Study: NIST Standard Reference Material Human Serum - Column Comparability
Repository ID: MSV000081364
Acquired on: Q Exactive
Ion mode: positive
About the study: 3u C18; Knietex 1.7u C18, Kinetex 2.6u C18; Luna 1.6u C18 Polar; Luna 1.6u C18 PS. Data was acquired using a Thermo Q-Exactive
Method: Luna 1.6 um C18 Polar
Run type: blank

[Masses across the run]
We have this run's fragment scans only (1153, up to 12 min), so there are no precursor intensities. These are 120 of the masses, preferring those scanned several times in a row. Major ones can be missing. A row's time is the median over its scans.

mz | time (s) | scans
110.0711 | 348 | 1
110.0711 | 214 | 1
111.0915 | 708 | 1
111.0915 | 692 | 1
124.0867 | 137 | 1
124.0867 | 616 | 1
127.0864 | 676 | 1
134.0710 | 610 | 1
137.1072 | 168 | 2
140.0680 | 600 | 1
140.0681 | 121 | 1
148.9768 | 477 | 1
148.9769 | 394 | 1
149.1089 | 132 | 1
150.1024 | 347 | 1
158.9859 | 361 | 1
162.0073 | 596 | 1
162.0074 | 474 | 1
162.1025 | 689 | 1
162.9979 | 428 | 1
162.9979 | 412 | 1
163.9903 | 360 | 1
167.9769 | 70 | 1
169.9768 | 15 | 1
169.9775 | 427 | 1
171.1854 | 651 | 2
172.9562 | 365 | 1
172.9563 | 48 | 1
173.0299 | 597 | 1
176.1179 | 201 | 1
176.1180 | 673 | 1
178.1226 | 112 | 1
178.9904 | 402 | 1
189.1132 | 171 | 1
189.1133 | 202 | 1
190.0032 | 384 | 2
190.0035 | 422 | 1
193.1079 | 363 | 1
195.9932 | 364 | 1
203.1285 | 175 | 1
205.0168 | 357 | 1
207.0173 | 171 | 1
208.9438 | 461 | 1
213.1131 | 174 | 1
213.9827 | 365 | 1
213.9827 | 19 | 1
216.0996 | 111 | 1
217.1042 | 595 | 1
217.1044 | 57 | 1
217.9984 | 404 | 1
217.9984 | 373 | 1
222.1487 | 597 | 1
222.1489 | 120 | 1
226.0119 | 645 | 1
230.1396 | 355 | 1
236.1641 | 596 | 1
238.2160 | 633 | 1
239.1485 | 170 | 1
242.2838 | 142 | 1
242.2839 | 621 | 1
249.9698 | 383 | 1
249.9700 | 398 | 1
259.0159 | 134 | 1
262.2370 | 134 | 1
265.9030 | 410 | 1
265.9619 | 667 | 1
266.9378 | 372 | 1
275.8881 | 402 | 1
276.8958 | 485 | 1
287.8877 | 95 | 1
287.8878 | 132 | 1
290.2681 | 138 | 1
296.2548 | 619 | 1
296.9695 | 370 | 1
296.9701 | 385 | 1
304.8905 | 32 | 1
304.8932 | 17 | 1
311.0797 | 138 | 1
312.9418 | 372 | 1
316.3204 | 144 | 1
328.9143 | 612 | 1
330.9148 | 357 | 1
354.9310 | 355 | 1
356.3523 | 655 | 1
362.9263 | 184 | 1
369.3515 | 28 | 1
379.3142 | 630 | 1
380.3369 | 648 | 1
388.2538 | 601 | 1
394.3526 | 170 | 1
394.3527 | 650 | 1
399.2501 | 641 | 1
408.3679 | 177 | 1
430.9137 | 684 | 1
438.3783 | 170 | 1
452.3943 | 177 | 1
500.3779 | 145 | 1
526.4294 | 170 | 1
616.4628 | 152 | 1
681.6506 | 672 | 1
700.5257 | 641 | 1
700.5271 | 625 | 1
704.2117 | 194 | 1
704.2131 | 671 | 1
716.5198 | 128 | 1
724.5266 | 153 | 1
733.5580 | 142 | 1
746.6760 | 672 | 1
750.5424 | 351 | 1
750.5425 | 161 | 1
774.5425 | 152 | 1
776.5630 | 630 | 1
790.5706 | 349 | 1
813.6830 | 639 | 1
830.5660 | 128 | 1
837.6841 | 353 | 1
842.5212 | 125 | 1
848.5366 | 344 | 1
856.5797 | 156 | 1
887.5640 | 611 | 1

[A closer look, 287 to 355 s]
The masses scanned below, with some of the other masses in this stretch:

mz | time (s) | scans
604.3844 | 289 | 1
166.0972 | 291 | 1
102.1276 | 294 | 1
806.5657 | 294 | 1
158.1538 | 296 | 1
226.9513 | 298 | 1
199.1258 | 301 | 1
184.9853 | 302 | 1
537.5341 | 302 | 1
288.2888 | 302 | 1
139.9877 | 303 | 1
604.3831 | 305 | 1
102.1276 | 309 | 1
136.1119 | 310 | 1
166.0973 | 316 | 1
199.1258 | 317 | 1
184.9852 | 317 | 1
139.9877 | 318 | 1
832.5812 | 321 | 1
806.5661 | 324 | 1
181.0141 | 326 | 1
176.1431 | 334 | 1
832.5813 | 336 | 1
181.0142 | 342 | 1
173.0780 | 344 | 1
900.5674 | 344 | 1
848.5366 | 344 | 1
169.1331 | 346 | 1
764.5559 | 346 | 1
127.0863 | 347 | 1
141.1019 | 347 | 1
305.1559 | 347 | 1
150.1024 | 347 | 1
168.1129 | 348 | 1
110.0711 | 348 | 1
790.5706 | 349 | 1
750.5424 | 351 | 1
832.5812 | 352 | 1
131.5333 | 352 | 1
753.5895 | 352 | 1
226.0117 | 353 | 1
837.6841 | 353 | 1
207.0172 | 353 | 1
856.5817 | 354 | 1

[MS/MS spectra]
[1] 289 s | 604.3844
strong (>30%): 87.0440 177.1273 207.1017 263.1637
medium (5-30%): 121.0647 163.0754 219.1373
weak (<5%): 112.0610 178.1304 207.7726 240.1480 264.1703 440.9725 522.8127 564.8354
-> [M+NH4]+ of C34H50O8; best candidate, uncertain: Cc1cc(CCC(=O)OCCOCCOCCOC(=O)CCc2cc(C)c(O)c(C(C)(C)C)c2)cc(C(C)(C)C)c1O. Likely class: Benzene and substituted derivatives.
Possible structures for C34H50O8 [M+NH4]+ (probability): Cc1cc(CCC(=O)OCCOCCOCCOC(=O)CCc2cc(C)c(O)c(C(C)(C)C)c2)cc(C(C)(C)C)c1O, p=62%; not listed, p=38%
Peak assignments: 87.0440 = C4H7O2+; 121.0647 = C8H9O+; 163.0754 = C10H11O2+; 177.1273 = C12H17O+; 207.1017 = C12H15O3+; 219.1373 = C14H19O2+; 263.1637 = C16H23O3+

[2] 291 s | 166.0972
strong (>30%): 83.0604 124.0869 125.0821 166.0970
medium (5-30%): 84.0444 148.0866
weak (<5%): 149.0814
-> Likely formula C8H11N3O ([M+H]+, ion C8H12N3O+).
Possible structures for C8H11N3O [M+H]+ (probability): N-(2,5-dimethylpyrimidin-4-yl)acetamide, CC(=O)Nc1nc(C)ncc1C (in silico), p=9%; CC(=O)Nc1cnc(C)nc1C (in silico), p=4%; CC(=O)Nc1nc(C)cnc1C (in silico), p=4%; not listed, p=83%
Peak assignments: 83.0604 = C4H7N2+ loss of C4H5NO; 84.0444 = C4H6NO+ loss of C4H6N2; 124.0869 = C6H10N3+ loss of C2H2O; 148.0866 = C8H10N3+ loss of H2O; 166.0970 = C8H12N3O+ precursor

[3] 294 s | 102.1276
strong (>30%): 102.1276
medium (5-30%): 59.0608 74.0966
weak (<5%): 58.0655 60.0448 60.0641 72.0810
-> Ion formula C6H16N+; adduct and structure open. Likely class: Organonitrogen compounds.
Peak assignments: 58.0655 = C3H8N+ loss of C3H8; 72.0810 = C4H10N+ loss of C2H6; 74.0966 = C4H12N+ loss of C2H4; 102.1276 = C6H16N+ precursor

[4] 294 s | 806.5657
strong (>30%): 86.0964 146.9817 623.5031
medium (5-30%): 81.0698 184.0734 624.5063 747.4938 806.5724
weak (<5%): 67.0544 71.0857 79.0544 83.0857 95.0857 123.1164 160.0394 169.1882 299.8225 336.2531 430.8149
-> Likely formula C44H82NO8P ([M+Na]+, ion C44H82NNaO8P+). Likely class: Glycerophospholipids.
Peak assignments: 81.0698 = C6H9+; 86.0964 = C5H12N+; 95.0857 = C7H11+; 146.9817 = C2H5NaO4P+; 747.4938 = C41H73NaO8P+ loss of C3H9N; 806.5724 = C44H82NNaO8P+ precursor

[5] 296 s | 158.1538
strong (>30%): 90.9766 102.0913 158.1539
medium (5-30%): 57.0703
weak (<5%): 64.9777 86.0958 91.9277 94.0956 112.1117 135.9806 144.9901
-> Likely formula C9H19NO ([M+H]+, ion C9H20NO+).
Peak assignments: 57.0703 = C4H9+; 86.0958 = C5H12N+ loss of C4H8O; 102.0913 = C5H12NO+ loss of C4H8; 112.1117 = C7H14N+ loss of C2H6O; 158.1539 = C9H20NO+ precursor

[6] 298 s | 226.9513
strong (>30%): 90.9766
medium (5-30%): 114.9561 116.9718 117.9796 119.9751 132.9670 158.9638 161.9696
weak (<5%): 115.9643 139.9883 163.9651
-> Reads as salt cluster ion.

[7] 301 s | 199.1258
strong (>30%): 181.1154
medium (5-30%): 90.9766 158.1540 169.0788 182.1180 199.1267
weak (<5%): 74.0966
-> Precursor loses H2O to 181.1154.

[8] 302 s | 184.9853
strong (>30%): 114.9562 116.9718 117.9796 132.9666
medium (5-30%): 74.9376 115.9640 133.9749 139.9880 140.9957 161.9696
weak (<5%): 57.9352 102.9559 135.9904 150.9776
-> Reads as inorganic or metal-containing ion.

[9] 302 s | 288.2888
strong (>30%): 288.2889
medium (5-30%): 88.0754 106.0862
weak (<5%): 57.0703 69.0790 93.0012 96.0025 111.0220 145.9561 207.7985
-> Ion formula C17H38NO2+; adduct and structure open.

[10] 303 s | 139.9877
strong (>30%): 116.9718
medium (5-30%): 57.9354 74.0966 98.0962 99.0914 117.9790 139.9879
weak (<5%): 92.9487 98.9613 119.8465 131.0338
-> Probably not a sample metabolite as such: nickel adduct ion, NiC4H6N2+.

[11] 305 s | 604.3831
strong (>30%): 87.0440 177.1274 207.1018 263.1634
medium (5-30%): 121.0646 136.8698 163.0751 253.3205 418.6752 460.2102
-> [M+NH4]+ of C34H50O8; best candidate, uncertain: Cc1cc(CCC(=O)OCCOCCOCCOC(=O)CCc2cc(C)c(O)c(C(C)(C)C)c2)cc(C(C)(C)C)c1O. Likely class: Benzene and substituted derivatives.
Possible structures for C34H50O8 [M+NH4]+ (probability): Cc1cc(CCC(=O)OCCOCCOCCOC(=O)CCc2cc(C)c(O)c(C(C)(C)C)c2)cc(C(C)(C)C)c1O, p=61%; not listed, p=39%
Peak assignments: 87.0440 = C4H7O2+; 121.0646 = C8H9O+; 163.0751 = C10H11O2+; 177.1274 = C12H17O+; 207.1018 = C12H15O3+; 263.1634 = C16H23O3+

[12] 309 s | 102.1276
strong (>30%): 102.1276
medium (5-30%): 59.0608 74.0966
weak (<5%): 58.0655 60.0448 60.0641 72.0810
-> Ion formula C6H16N+; adduct and structure open. Likely class: Organonitrogen compounds.
Peak assignments: 58.0655 = C3H8N+ loss of C3H8; 72.0810 = C4H10N+ loss of C2H6; 74.0966 = C4H12N+ loss of C2H4; 102.1276 = C6H16N+ precursor

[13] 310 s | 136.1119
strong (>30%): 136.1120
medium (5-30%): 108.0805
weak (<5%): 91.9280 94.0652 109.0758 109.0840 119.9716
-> Ion formula C9H14N+; adduct and structure open.
Peak assignments: 94.0652 = C6H8N+ loss of C3H6; 108.0805 = C7H10N+ loss of C2H4; 136.1120 = C9H14N+ precursor

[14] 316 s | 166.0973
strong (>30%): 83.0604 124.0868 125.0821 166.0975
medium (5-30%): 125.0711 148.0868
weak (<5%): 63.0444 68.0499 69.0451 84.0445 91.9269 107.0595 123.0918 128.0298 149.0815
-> Likely formula C8H11N3O ([M+H]+, ion C8H12N3O+).
Possible structures for C8H11N3O [M+H]+ (probability): N-(2,5-dimethylpyrimidin-4-yl)acetamide, CC(=O)Nc1nc(C)ncc1C (in silico), p=9%; CC(=O)Nc1cnc(C)nc1C (in silico), p=4%; CC(=O)Nc1nc(C)cnc1C (in silico), p=4%; not listed, p=83%
Peak assignments: 83.0604 = C4H7N2+ loss of C4H5NO; 84.0445 = C4H6NO+ loss of C4H6N2; 123.0918 = C7H11N2+ loss of HNCO; 124.0868 = C6H10N3+ loss of C2H2O; 125.0711 = C6H9N2O+ loss of C2H3N; 148.0868 = C8H10N3+ loss of H2O; 166.0975 = C8H12N3O+ precursor

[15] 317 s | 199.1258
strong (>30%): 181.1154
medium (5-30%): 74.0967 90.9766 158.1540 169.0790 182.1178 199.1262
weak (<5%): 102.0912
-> Precursor loses H2O to 181.1154.

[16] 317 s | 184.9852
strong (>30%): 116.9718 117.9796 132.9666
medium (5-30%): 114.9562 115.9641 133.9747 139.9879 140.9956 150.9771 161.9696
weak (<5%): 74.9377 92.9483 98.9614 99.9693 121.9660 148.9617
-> Reads as inorganic or metal-containing ion.

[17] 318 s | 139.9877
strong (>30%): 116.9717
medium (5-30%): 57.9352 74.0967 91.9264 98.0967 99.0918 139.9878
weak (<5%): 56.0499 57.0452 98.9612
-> Probably not a sample metabolite as such: nickel adduct ion, NiC4H6N2+.

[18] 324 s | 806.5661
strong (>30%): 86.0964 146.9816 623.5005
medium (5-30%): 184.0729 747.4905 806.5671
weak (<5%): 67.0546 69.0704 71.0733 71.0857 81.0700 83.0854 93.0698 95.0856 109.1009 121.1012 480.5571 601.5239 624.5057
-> Likely formula C44H82NO8P ([M+Na]+, ion C44H82NNaO8P+). Likely class: Glycerophospholipids.
Peak assignments: 81.0700 = C6H9+; 86.0964 = C5H12N+; 146.9816 = C2H5NaO4P+; 747.4905 = C41H73NaO8P+ loss of C3H9N; 806.5671 = C44H82NNaO8P+ precursor

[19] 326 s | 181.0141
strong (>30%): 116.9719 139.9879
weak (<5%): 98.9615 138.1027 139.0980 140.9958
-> Reads as inorganic or metal-containing ion.

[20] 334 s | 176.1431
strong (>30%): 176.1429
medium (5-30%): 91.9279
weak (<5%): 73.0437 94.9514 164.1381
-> Ion formula probably C12H18N+.

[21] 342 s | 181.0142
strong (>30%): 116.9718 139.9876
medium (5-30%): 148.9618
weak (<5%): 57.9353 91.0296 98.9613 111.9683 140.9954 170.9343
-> Reads as inorganic or metal-containing ion.

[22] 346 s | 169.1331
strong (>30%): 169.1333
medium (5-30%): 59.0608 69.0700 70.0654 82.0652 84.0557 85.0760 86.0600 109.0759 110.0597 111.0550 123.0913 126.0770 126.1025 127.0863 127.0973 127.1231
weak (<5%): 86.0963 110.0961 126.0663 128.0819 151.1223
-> Likely formula C9H16N2O ([M+H]+, ion C9H17N2O+).
Peak assignments: 59.0608 = C2H7N2+; 69.0700 = C5H9+; 70.0654 = C4H8N+ loss of C5H9NO; 82.0652 = C5H8N+ loss of C4H9NO; 85.0760 = C4H9N2+ loss of C5H8O; 86.0600 = C4H8NO+ loss of C5H9N; 86.0963 = C5H12N+ loss of C4H5NO; 109.0759 = C6H9N2+ loss of C3H8O; 110.0597 = C6H8NO+ loss of C3H9N; 110.0961 = C7H12N+ loss of C2H5NO; 111.0550 = C5H7N2O+ loss of C4H10; 123.0913 = C7H11N2+ loss of C2H6O; 127.0863 = C6H11N2O+ loss of C3H6; 127.1231 = C7H15N2+ loss of C2H2O; 151.1223 = C9H15N2+ loss of H2O; 169.1333 = C9H17N2O+ precursor

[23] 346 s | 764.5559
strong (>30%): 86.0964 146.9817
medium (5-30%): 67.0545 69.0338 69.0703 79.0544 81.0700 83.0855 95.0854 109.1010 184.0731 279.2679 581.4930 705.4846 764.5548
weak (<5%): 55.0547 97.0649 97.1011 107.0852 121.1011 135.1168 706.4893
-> Ion formula C42H80NNaO7P+; adduct and structure open. Likely class: Glycerophospholipids.
Peak assignments: 55.0547 = C4H7+; 67.0545 = C5H7+; 69.0338 = C4H5O+; 69.0703 = C5H9+; 79.0544 = C6H7+; 81.0700 = C6H9+; 83.0855 = C6H11+; 86.0964 = C5H12N+; 95.0854 = C7H11+; 97.0649 = C6H9O+; 109.1010 = C8H13+; 146.9817 = C2H5NaO4P+; 279.2679 = C19H35O+; 705.4846 = C39H71NaO7P+ loss of C3H9N; 764.5548 = C42H80NNaO7P+ precursor

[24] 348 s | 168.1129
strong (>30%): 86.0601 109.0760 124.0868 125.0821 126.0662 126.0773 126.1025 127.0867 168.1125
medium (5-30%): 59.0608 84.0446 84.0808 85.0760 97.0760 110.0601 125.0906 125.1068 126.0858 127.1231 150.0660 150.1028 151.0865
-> Ion formula C8H14N3O+; adduct and structure open.
Peak assignments: 59.0608 = C2H7N2+; 84.0446 = C4H6NO+ loss of C4H8N2; 84.0808 = C5H10N+ loss of C3H4N2O; 85.0760 = C4H9N2+ loss of C4H5NO; 86.0601 = C4H8NO+ loss of C4H6N2; 97.0760 = C5H9N2+ loss of C3H5NO; 109.0760 = C6H9N2+ loss of C2H5NO; 110.0601 = C6H8NO+ loss of C2H6N2; 124.0868 = C6H10N3+ loss of C2H4O; 125.1068 = C7H13N2+ loss of HNCO; 126.0662 = C5H8N3O+ loss of C3H6; 126.1025 = C6H12N3+ loss of C2H2O; 127.0867 = C6H11N2O+ loss of C2H3N; 150.1028 = C8H12N3+ loss of H2O; 151.0865 = C8H11N2O+ loss of NH3; 168.1125 = C8H14N3O+ precursor

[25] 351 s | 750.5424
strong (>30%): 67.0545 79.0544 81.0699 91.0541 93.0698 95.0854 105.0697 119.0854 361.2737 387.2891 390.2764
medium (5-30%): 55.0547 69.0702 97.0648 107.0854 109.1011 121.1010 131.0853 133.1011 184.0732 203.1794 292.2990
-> Ion formula C43H77NO7P+; adduct and structure open. Likely class: Glycerophospholipids.
Peak assignments: 55.0547 = C4H7+; 67.0545 = C5H7+; 69.0702 = C5H9+; 79.0544 = C6H7+; 81.0699 = C6H9+; 91.0541 = C7H7+; 93.0698 = C7H9+; 95.0854 = C7H11+; 97.0648 = C6H9O+; 105.0697 = C8H9+; 107.0854 = C8H11+; 109.1011 = C8H13+; 119.0854 = C9H11+; 121.1010 = C9H13+; 131.0853 = C10H11+; 133.1011 = C10H13+; 184.0732 = C5H15NO4P+; 203.1794 = C15H23+; 292.2990 = C20H38N+; 361.2737 = C23H37O3+; 387.2891 = C25H39O3+; 390.2764 = C20H41NO4P+

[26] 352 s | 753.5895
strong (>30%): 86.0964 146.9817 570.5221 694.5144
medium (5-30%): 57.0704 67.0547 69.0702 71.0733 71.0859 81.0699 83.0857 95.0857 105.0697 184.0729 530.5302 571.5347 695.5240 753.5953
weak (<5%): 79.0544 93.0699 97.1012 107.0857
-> [M+Na]+ of SM 36:1;O2, C41H83N2O6P.
Peak assignments: 57.0704 = C4H9+; 67.0547 = C5H7+; 69.0702 = C5H9+; 71.0859 = C5H11+; 79.0544 = C6H7+; 81.0699 = C6H9+; 83.0857 = C6H11+; 86.0964 = C5H12N+; 95.0857 = C7H11+; 105.0697 = C8H9+; 146.9817 = C2H5NaO4P+; 530.5302 = C36H68NO+; 694.5144 = C38H74NNaO6P+ loss of C3H9N; 753.5953 = C41H83N2NaO6P+ precursor

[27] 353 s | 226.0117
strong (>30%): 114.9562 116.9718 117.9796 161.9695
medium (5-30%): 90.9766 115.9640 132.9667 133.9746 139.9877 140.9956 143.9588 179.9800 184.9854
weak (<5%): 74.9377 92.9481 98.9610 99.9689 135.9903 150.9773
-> Reads as inorganic or metal-containing ion.

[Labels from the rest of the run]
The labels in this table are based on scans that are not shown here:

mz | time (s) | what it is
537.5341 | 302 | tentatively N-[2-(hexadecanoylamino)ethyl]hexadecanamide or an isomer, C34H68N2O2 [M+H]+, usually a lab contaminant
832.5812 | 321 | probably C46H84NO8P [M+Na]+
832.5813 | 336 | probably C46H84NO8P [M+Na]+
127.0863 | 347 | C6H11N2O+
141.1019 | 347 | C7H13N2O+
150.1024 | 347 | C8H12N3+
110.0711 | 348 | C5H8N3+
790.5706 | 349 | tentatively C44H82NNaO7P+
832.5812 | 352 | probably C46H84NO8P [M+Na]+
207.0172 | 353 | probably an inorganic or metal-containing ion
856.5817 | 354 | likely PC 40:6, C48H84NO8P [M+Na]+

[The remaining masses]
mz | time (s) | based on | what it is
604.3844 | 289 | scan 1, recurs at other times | tentatively Cc1cc(CCC(=O)OCCOCCOCCOC(=O)CCc2cc(C)c(O)c(C(C)(C)C)c2)cc(C(C)(C)C)c1O, C34H50O8 [M+NH4]+, usually a lab contaminant (perhaps background, or a peak's tail)
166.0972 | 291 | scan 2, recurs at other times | probably C8H11N3O [M+H]+ (perhaps background, or a peak's tail)
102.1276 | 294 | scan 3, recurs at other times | C6H16N+ (perhaps background, or a peak's tail)
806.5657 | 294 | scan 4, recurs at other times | probably C44H82NO8P [M+Na]+ (perhaps background, or a peak's tail)
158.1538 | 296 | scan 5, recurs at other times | probably C9H19NO [M+H]+ (perhaps background, or a peak's tail)
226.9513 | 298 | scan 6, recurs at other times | probably a salt cluster ion (perhaps background, or a peak's tail)
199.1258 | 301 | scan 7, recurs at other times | not assigned (perhaps background, or a peak's tail)
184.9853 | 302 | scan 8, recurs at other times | probably an inorganic or metal-containing ion (perhaps background, or a peak's tail)
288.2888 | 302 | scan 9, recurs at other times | probably C17H38NO2+ (perhaps background, or a peak's tail)
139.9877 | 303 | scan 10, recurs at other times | probably a nickel adduct ion (perhaps background, or a peak's tail)
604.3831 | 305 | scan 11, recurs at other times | tentatively Cc1cc(CCC(=O)OCCOCCOCCOC(=O)CCc2cc(C)c(O)c(C(C)(C)C)c2)cc(C(C)(C)C)c1O, C34H50O8 [M+NH4]+, usually a lab contaminant (perhaps background, or a peak's tail)
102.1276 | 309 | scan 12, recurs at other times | C6H16N+ (perhaps background, or a peak's tail)
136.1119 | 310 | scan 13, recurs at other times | C9H14N+ (perhaps background, or a peak's tail)
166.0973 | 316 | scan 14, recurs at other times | probably C8H11N3O [M+H]+ (perhaps background, or a peak's tail)
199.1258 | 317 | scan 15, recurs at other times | not assigned (perhaps background, or a peak's tail)
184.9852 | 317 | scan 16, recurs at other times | probably an inorganic or metal-containing ion (perhaps background, or a peak's tail)
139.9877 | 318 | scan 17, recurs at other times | probably a nickel adduct ion (perhaps background, or a peak's tail)
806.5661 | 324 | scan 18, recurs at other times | probably C44H82NO8P [M+Na]+ (perhaps background, or a peak's tail)
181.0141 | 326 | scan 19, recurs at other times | probably an inorganic or metal-containing ion (perhaps background, or a peak's tail)
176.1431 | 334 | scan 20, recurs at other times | tentatively C12H18N+ (perhaps background, or a peak's tail)
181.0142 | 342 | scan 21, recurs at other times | probably an inorganic or metal-containing ion (perhaps background, or a peak's tail)
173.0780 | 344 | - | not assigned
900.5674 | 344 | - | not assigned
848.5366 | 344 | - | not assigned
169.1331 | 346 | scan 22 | probably C9H16N2O [M+H]+
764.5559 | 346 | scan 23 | C42H80NNaO7P+
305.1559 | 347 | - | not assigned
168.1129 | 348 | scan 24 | C8H14N3O+
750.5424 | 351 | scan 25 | C43H77NO7P+
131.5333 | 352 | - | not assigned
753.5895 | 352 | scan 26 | SM 36:1;O2, C41H83N2O6P [M+Na]+
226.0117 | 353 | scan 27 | probably an inorganic or metal-containing ion
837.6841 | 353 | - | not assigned